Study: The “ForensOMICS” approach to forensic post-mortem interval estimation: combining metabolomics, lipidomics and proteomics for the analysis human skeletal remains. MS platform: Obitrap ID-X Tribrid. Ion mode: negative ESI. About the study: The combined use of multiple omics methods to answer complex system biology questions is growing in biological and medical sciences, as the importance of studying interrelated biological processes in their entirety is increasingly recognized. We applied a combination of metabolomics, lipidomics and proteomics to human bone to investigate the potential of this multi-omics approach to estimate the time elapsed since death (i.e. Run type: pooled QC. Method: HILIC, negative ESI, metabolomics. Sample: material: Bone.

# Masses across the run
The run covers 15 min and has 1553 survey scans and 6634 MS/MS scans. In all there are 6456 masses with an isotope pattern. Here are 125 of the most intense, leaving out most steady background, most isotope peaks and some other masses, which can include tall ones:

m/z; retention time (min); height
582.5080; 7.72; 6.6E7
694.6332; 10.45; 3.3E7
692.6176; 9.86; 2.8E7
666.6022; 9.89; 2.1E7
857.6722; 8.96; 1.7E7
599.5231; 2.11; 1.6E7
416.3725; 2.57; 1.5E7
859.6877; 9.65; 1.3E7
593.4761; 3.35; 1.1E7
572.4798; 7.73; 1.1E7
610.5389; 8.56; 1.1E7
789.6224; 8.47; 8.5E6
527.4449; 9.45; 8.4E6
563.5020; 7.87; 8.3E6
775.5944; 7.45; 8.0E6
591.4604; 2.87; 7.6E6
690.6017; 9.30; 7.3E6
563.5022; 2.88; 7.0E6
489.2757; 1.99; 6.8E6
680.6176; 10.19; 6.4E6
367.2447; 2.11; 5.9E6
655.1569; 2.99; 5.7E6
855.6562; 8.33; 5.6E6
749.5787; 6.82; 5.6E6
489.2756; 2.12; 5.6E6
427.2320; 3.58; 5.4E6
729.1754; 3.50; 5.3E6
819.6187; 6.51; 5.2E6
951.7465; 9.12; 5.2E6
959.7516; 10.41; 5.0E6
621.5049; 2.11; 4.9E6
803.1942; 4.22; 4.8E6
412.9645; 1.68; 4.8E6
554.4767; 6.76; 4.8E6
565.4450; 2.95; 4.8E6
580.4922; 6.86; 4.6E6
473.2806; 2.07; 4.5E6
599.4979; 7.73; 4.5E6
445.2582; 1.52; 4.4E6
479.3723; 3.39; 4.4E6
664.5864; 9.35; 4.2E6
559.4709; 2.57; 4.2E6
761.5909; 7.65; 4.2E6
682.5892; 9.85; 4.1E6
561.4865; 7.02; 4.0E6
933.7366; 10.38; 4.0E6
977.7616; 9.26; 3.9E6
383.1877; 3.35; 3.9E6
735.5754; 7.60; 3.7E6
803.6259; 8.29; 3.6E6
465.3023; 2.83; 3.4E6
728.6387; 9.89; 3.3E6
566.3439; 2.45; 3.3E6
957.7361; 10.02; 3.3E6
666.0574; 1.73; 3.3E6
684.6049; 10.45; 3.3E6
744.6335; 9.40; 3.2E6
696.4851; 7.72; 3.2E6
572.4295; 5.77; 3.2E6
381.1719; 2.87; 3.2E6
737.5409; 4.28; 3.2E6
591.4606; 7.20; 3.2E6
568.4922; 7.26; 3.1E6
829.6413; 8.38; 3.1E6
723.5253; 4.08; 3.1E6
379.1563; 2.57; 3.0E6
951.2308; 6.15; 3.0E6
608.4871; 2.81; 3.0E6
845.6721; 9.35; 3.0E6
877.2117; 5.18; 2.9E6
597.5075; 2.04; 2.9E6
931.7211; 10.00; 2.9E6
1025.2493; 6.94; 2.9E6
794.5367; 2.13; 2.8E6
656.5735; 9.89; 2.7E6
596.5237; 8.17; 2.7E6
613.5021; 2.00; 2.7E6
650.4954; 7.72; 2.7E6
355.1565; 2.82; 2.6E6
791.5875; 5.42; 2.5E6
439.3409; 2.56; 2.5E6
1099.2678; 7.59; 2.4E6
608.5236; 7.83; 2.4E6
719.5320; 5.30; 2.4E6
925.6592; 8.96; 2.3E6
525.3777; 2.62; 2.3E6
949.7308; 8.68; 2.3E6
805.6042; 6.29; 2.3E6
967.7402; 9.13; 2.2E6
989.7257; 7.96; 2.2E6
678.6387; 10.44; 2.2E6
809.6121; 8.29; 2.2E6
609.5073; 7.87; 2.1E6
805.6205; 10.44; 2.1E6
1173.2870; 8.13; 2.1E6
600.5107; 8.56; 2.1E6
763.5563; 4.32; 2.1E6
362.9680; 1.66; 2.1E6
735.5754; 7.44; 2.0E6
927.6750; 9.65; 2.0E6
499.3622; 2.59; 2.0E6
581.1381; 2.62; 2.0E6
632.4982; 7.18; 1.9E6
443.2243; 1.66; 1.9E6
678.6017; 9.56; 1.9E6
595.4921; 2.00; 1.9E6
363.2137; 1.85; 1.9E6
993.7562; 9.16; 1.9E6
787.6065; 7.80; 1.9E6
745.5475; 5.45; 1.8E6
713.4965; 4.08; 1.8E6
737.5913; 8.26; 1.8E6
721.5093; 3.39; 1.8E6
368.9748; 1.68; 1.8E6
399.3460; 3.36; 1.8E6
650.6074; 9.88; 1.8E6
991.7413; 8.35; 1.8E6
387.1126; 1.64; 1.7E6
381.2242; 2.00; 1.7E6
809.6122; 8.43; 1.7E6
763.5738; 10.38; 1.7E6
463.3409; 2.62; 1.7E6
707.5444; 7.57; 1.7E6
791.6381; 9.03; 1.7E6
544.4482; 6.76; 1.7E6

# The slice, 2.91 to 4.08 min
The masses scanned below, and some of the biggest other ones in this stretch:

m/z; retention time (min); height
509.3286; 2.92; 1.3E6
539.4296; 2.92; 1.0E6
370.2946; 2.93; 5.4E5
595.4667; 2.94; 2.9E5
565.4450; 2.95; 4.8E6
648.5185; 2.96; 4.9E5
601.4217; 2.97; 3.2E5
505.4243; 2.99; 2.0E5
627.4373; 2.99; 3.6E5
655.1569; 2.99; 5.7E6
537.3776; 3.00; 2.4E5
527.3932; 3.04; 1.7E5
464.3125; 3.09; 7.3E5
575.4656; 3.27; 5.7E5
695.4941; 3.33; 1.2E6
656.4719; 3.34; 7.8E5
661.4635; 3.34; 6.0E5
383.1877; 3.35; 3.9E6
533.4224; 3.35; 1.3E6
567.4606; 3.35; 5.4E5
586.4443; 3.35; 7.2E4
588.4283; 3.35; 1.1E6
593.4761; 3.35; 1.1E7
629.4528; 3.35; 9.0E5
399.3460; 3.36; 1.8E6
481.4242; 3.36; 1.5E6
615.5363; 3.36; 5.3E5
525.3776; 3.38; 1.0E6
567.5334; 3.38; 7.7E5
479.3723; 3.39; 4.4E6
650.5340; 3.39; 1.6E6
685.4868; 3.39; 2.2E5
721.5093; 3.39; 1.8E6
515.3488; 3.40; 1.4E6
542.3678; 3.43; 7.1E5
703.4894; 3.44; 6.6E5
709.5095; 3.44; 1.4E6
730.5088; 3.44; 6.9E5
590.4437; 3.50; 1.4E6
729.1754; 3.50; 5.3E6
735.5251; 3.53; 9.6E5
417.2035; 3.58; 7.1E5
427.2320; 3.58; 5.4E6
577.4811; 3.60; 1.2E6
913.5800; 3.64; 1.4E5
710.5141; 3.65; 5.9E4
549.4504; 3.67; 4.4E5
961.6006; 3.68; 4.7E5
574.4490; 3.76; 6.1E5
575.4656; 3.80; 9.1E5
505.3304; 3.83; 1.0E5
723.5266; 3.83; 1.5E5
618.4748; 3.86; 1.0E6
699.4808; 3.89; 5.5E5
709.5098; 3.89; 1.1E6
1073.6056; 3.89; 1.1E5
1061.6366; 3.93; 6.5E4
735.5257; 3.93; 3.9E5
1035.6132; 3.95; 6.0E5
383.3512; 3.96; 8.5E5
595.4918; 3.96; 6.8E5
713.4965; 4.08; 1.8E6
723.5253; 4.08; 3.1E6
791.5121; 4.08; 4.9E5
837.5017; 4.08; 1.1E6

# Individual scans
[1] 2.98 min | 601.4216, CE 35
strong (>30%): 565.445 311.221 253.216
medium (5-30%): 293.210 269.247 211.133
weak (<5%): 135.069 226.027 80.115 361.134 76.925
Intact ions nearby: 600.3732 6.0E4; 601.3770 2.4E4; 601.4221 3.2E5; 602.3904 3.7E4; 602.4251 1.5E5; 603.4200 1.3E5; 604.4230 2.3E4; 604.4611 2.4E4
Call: Best ion formula, uncertain: C34H62ClO6-.
Assigned peaks: 565.445: C34H61O6- | 311.221: C18H31O4- | 293.210: C18H29O3- | 269.247: C17H33O2- | 253.216: C16H29O2- | 211.133: C12H19O3-

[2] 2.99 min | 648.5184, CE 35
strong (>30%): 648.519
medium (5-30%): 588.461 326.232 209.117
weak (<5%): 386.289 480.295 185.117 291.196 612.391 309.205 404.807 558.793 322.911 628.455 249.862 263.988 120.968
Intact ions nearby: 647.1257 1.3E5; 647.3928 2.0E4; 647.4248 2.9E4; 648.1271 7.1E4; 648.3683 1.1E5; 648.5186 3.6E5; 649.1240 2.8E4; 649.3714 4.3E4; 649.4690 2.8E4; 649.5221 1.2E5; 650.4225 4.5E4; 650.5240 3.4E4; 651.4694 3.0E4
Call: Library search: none. Ranked ion formulas (unconfirmed): C39H70NO6- 0.57. If right, neutral C39H71NO6, [M-H]-. If C39H70NO6-: fragments: 588.461 C36H62NO5-, 386.289 C21H40NO5-, 326.232 C18H32NO4-, 309.205 C18H29O4-, 291.196 C18H27O3-, 209.117 C12H17O3-, 185.117 C10H17O3-.

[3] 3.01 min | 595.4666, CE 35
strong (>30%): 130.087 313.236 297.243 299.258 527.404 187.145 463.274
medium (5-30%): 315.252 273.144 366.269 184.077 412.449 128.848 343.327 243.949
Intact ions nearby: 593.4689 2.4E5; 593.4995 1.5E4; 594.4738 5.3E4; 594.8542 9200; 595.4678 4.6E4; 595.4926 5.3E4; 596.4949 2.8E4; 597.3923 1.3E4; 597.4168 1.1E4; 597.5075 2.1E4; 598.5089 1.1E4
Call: Best ion formula, uncertain: C34H63N2O6-. A better scan would help confirm this. The spectrum may be mixed.
Assigned peaks: 527.404: C29H55N2O6- | 412.449: C27H58NO- | 315.252: C18H35O4- | 313.236: C18H33O4- | 299.258: C18H35O3- | 297.243: C18H33O3- | 273.144: C12H21N2O5- | 187.145: C9H19N2O2- | 184.077: C12H10NO- | 130.087: C6H12NO2-

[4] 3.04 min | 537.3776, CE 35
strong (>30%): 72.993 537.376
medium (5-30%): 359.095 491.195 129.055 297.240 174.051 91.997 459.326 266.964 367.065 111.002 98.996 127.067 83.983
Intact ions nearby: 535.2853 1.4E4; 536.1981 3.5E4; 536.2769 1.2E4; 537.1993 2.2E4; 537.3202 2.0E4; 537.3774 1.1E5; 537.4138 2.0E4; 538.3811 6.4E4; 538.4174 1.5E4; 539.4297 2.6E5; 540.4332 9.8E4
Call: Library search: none. No formula scored well. Losses from the precursor: C6H6 to 459.326.

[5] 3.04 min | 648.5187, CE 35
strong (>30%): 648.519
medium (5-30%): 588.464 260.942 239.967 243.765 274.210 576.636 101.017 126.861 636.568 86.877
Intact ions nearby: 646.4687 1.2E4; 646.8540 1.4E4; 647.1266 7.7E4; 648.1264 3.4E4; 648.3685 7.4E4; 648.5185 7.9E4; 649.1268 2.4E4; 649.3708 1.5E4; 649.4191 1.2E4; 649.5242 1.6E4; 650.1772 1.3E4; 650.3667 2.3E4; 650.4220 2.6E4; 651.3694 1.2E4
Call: Likely inorganic or metal-containing ion. The spectrum may be mixed.

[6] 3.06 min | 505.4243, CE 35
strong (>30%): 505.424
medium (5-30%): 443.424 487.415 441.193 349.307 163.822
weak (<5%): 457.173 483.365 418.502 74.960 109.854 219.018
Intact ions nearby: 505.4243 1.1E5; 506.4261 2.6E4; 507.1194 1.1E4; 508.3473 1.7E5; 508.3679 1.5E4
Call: Best ion formula, uncertain: C32H57O4-. A better scan would help confirm this.
Assigned peaks: 505.424: precursor | 487.415: C32H55O3- | 443.424: C31H55O- | 349.307: C23H41O2-

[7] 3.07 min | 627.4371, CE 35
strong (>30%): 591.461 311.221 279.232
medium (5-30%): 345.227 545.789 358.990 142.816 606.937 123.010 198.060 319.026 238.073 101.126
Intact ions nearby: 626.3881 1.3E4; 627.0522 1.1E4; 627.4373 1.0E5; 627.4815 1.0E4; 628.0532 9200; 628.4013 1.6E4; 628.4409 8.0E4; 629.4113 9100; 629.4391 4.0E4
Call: Best ion formula, uncertain: C36H64ClO6-. Another ion of the same compound would help confirm this.
Assigned peaks: 591.461: C36H63O6- | 345.227: C18H33O6- | 311.221: C18H31O4- | 279.232: C18H31O2-

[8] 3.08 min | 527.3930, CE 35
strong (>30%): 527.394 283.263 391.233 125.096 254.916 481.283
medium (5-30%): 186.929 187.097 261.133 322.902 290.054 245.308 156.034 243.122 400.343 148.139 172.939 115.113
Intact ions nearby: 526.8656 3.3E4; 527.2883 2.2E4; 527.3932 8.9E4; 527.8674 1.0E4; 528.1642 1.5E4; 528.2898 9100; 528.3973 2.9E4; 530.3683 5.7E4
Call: Ion formula C30H55O7-; adduct and structure open.

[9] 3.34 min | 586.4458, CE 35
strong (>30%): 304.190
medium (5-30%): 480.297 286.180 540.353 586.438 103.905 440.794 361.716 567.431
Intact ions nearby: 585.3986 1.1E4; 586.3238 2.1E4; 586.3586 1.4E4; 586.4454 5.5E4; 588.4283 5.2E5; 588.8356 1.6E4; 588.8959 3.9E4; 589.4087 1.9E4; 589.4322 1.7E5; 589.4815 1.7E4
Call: C36H60NO5-; most likely C36H61NO5 as [M-H]-. No structure assigned.
Assigned peaks: 304.190: C18H26NO3- | 286.180: C18H24NO2-

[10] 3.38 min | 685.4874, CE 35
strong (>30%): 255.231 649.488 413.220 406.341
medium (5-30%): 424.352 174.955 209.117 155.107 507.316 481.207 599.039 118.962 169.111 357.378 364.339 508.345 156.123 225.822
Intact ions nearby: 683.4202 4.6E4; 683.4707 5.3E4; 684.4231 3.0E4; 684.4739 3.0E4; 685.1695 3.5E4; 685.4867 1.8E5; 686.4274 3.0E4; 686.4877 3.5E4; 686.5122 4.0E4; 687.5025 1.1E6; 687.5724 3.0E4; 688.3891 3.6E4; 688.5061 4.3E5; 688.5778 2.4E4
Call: Best ion formula, uncertain: C38H69O10-. Another ion of the same compound would help confirm this.
Assigned peaks: 507.316: C25H47O10- | 413.220: C21H33O8- | 255.231: C16H31O2- | 209.117: C12H17O3- | 155.107: C9H15O2-

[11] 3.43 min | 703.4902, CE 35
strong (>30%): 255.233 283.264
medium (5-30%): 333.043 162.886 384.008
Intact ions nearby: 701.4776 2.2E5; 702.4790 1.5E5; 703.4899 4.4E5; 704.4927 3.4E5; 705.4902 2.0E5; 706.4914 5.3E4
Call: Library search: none. Ranked ion formulas (unconfirmed): C34H71O14- 0.19.

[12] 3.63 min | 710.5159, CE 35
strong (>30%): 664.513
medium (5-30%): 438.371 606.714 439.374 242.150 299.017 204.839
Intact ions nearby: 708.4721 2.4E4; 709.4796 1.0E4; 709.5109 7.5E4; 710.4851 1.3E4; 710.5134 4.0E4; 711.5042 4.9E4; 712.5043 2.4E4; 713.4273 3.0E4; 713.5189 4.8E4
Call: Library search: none. Ranked ion formulas (unconfirmed): C40H72NO9- 0.30. Losses from the precursor: CH2O2 to 664.513.

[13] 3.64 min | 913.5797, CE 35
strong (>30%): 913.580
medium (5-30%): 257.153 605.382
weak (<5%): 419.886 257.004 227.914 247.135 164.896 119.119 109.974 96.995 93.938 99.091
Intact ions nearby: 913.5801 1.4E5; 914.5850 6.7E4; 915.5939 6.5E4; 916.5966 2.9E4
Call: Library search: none. No formula scored well.

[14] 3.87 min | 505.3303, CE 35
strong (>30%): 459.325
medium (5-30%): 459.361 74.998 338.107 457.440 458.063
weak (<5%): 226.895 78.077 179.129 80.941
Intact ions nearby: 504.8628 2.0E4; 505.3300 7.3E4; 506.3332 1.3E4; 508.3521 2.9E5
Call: Best ion formula, uncertain: C33H45O4-. A better scan would help confirm this.
Assigned peaks: 459.325: C32H43O2- | 179.129: C8H19O4-

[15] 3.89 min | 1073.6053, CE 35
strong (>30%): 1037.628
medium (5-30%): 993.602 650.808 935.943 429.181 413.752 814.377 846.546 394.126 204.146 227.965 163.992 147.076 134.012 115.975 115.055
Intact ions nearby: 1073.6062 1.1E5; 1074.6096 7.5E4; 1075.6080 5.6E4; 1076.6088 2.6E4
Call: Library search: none. No formula scored well. Losses from the precursor: HCl to 1037.628.

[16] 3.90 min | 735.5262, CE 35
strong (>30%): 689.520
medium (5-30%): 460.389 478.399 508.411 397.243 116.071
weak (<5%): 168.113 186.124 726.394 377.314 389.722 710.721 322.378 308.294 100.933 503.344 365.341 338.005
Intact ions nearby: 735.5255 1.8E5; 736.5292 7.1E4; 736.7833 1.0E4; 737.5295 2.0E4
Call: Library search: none. Ranked ion formulas (unconfirmed): C40H71N4O8- 0.10. Losses from the precursor: CH2O2 to 689.520.

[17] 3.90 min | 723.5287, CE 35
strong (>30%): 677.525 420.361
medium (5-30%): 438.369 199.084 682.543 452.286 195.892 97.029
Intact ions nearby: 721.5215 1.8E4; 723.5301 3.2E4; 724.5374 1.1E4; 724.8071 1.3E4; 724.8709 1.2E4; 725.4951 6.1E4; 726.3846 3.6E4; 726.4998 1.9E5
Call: Best ion formula, uncertain: C37H76N2O9P-.
Assigned peaks: 677.525: C36H74N2O7P- | 438.369: C23H53NO4P- | 420.361: C23H51NO3P- | 199.084: C5H16N2O4P- | 97.029: C5H5O2-

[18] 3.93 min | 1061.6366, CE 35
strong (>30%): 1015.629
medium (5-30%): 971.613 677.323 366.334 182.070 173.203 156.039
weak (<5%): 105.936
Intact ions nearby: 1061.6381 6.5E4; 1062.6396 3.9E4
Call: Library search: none. No formula scored well. Losses from the precursor: CH2O2 to 1015.629.

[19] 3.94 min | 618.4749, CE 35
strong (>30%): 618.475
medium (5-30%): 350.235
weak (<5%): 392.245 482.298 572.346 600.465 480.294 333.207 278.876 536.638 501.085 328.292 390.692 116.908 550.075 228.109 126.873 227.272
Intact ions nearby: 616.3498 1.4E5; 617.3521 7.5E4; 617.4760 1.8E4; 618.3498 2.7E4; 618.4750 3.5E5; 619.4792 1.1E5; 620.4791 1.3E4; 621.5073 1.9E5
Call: Best ion formula, uncertain: C34H68NO6S-. Class: Fatty Acyls. A better scan would help confirm this.
Assigned peaks: 618.475: precursor | 600.465: C34H66NO5S- | 392.245: C19H38NO5S- | 350.235: C17H36NO4S- | 227.272: C16H35-

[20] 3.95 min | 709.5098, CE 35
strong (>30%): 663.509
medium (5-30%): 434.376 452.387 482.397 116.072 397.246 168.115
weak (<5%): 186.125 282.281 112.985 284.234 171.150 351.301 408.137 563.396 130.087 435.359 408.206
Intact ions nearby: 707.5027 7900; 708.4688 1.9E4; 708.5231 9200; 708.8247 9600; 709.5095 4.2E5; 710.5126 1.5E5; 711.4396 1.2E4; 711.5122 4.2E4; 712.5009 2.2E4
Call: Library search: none. Ranked ion formulas (unconfirmed): C38H69N4O8- 0.12.

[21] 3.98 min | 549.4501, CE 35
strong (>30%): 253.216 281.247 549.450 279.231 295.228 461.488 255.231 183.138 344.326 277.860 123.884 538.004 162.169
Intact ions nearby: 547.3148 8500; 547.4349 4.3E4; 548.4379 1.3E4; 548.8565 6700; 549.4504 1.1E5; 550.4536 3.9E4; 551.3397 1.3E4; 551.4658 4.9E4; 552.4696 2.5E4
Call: Best ion formula, uncertain: C34H61O5-. A better scan would help confirm this.
Assigned peaks: 549.450: precursor | 295.228: C18H31O3- | 281.247: C18H33O2- | 279.231: C18H31O2- | 255.231: C16H31O2- | 253.216: C16H29O2- | 183.138: C11H19O2-

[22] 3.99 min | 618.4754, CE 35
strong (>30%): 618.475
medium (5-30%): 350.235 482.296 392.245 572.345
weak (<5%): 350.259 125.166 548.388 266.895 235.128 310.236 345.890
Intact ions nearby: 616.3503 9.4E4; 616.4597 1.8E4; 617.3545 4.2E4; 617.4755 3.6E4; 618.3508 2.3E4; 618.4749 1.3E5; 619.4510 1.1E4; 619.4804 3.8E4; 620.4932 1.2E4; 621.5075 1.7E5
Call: Best ion formula, uncertain: C34H68NO6S-. A better scan would help confirm this.

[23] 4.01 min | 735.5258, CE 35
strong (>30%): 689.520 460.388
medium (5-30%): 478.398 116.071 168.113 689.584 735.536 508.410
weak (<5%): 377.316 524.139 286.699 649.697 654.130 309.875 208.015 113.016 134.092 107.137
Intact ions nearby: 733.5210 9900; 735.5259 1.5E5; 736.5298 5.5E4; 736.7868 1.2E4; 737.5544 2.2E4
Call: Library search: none. Ranked ion formulas (unconfirmed): C40H71N4O8- 0.13. Losses from the precursor: CH2O2 to 689.520.

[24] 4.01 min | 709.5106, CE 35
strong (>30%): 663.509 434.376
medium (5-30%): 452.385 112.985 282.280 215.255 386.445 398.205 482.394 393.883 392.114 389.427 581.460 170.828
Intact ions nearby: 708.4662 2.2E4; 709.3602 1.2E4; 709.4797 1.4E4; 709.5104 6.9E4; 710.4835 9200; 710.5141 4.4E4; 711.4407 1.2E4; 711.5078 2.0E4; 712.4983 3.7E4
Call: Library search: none. Ranked ion formulas (unconfirmed): C38H69N4O8- 0.10.

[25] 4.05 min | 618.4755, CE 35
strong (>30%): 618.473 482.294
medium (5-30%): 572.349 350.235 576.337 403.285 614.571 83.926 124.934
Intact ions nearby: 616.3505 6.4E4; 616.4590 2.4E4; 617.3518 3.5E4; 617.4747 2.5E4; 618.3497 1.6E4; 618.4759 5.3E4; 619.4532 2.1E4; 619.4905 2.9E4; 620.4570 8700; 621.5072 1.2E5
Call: Best ion formula, uncertain: C34H68NO6S-. A better scan would help confirm this.

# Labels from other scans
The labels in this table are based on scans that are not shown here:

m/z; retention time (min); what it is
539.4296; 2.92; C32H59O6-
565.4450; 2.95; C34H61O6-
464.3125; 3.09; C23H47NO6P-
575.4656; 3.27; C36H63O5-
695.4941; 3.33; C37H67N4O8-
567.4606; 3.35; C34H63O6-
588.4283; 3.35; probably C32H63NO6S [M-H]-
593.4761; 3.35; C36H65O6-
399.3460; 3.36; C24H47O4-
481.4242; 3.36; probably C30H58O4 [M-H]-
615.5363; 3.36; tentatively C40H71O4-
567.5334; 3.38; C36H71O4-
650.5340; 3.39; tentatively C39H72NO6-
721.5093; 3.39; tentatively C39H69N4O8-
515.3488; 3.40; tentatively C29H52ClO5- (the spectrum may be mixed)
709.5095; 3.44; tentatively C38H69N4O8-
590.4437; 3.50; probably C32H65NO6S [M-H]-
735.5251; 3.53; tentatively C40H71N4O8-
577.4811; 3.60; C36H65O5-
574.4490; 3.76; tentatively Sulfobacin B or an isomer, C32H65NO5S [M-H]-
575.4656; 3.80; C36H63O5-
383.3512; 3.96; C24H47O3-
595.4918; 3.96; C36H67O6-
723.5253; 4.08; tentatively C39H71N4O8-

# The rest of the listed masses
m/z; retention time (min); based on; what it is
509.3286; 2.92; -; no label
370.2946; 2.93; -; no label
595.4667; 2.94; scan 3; tentatively C34H63N2O6- (the spectrum may be mixed)
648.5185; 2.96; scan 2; no label
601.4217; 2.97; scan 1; tentatively C34H62ClO6-
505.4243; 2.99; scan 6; tentatively C32H57O4-
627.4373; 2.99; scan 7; tentatively C36H64ClO6-
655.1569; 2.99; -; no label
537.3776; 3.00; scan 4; no label
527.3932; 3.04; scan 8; probably C30H55O7-
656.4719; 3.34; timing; probably [M+NO3]- of the molecule that gives 593.4761 (C36H66O6)
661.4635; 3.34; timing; probably [M-H+HCOONa]- of the molecule that gives 593.4761 (C36H66O6)
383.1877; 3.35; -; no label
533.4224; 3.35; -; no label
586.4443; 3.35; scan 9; probably C36H61NO5 [M-H]-
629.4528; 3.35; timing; probably [M+Cl]- of the molecule that gives 593.4761 (C36H66O6)
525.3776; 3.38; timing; probably [M+HCOO]- of the molecule that gives 515.3488 (tentatively C29H52O5)
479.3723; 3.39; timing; probably [M-H]- of the molecule that gives 515.3488 (tentatively C29H52O5)
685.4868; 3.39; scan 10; tentatively C38H69O10-
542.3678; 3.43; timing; probably [M+NO3]- of the molecule that gives 515.3488 (tentatively C29H52O5)
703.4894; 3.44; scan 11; no label
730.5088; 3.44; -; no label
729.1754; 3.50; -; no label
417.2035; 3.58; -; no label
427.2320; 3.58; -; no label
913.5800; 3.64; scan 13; no label
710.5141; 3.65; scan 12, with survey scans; probably an isotope peak of 709.5103
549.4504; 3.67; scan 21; tentatively C34H61O5-
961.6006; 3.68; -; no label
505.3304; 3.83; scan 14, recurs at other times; tentatively C33H45O4- (perhaps background, or a peak's tail)
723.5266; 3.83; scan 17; tentatively C37H76N2O9P-
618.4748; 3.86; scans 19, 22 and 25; tentatively C34H68NO6S-
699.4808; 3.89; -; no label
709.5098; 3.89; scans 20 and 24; no label
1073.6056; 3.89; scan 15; no label
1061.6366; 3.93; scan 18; no label
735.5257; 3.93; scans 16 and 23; no label
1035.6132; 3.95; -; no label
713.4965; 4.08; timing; probably [M+Cl]- of the molecule that gives 723.5253 (tentatively C38H70N4O6)
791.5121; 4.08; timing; probably [M+HCOO+HCOONa]- of the molecule that gives 723.5253 (tentatively C38H70N4O6)
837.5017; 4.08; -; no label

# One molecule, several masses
- At 3.35 min, 4 masses probably come from one molecule, C36H66O6: 593.4761 [M-H]-, 629.4528 [M+Cl]-, 656.4719 [M+NO3]- and 661.4635 [M-H+HCOONa]-.
- At 3.40 min, 4 masses probably come from one molecule, C29H52O5: 515.3488 [M+Cl]-, 479.3723 [M-H]-, 525.3776 [M+HCOO]- and 542.3678 [M+NO3]-.
- At 4.08 min, 3 masses probably come from one molecule, C38H70N4O6: 723.5253 [M+HCOO]-, 713.4965 [M+Cl]- and 791.5121 [M+HCOO+HCOONa]-.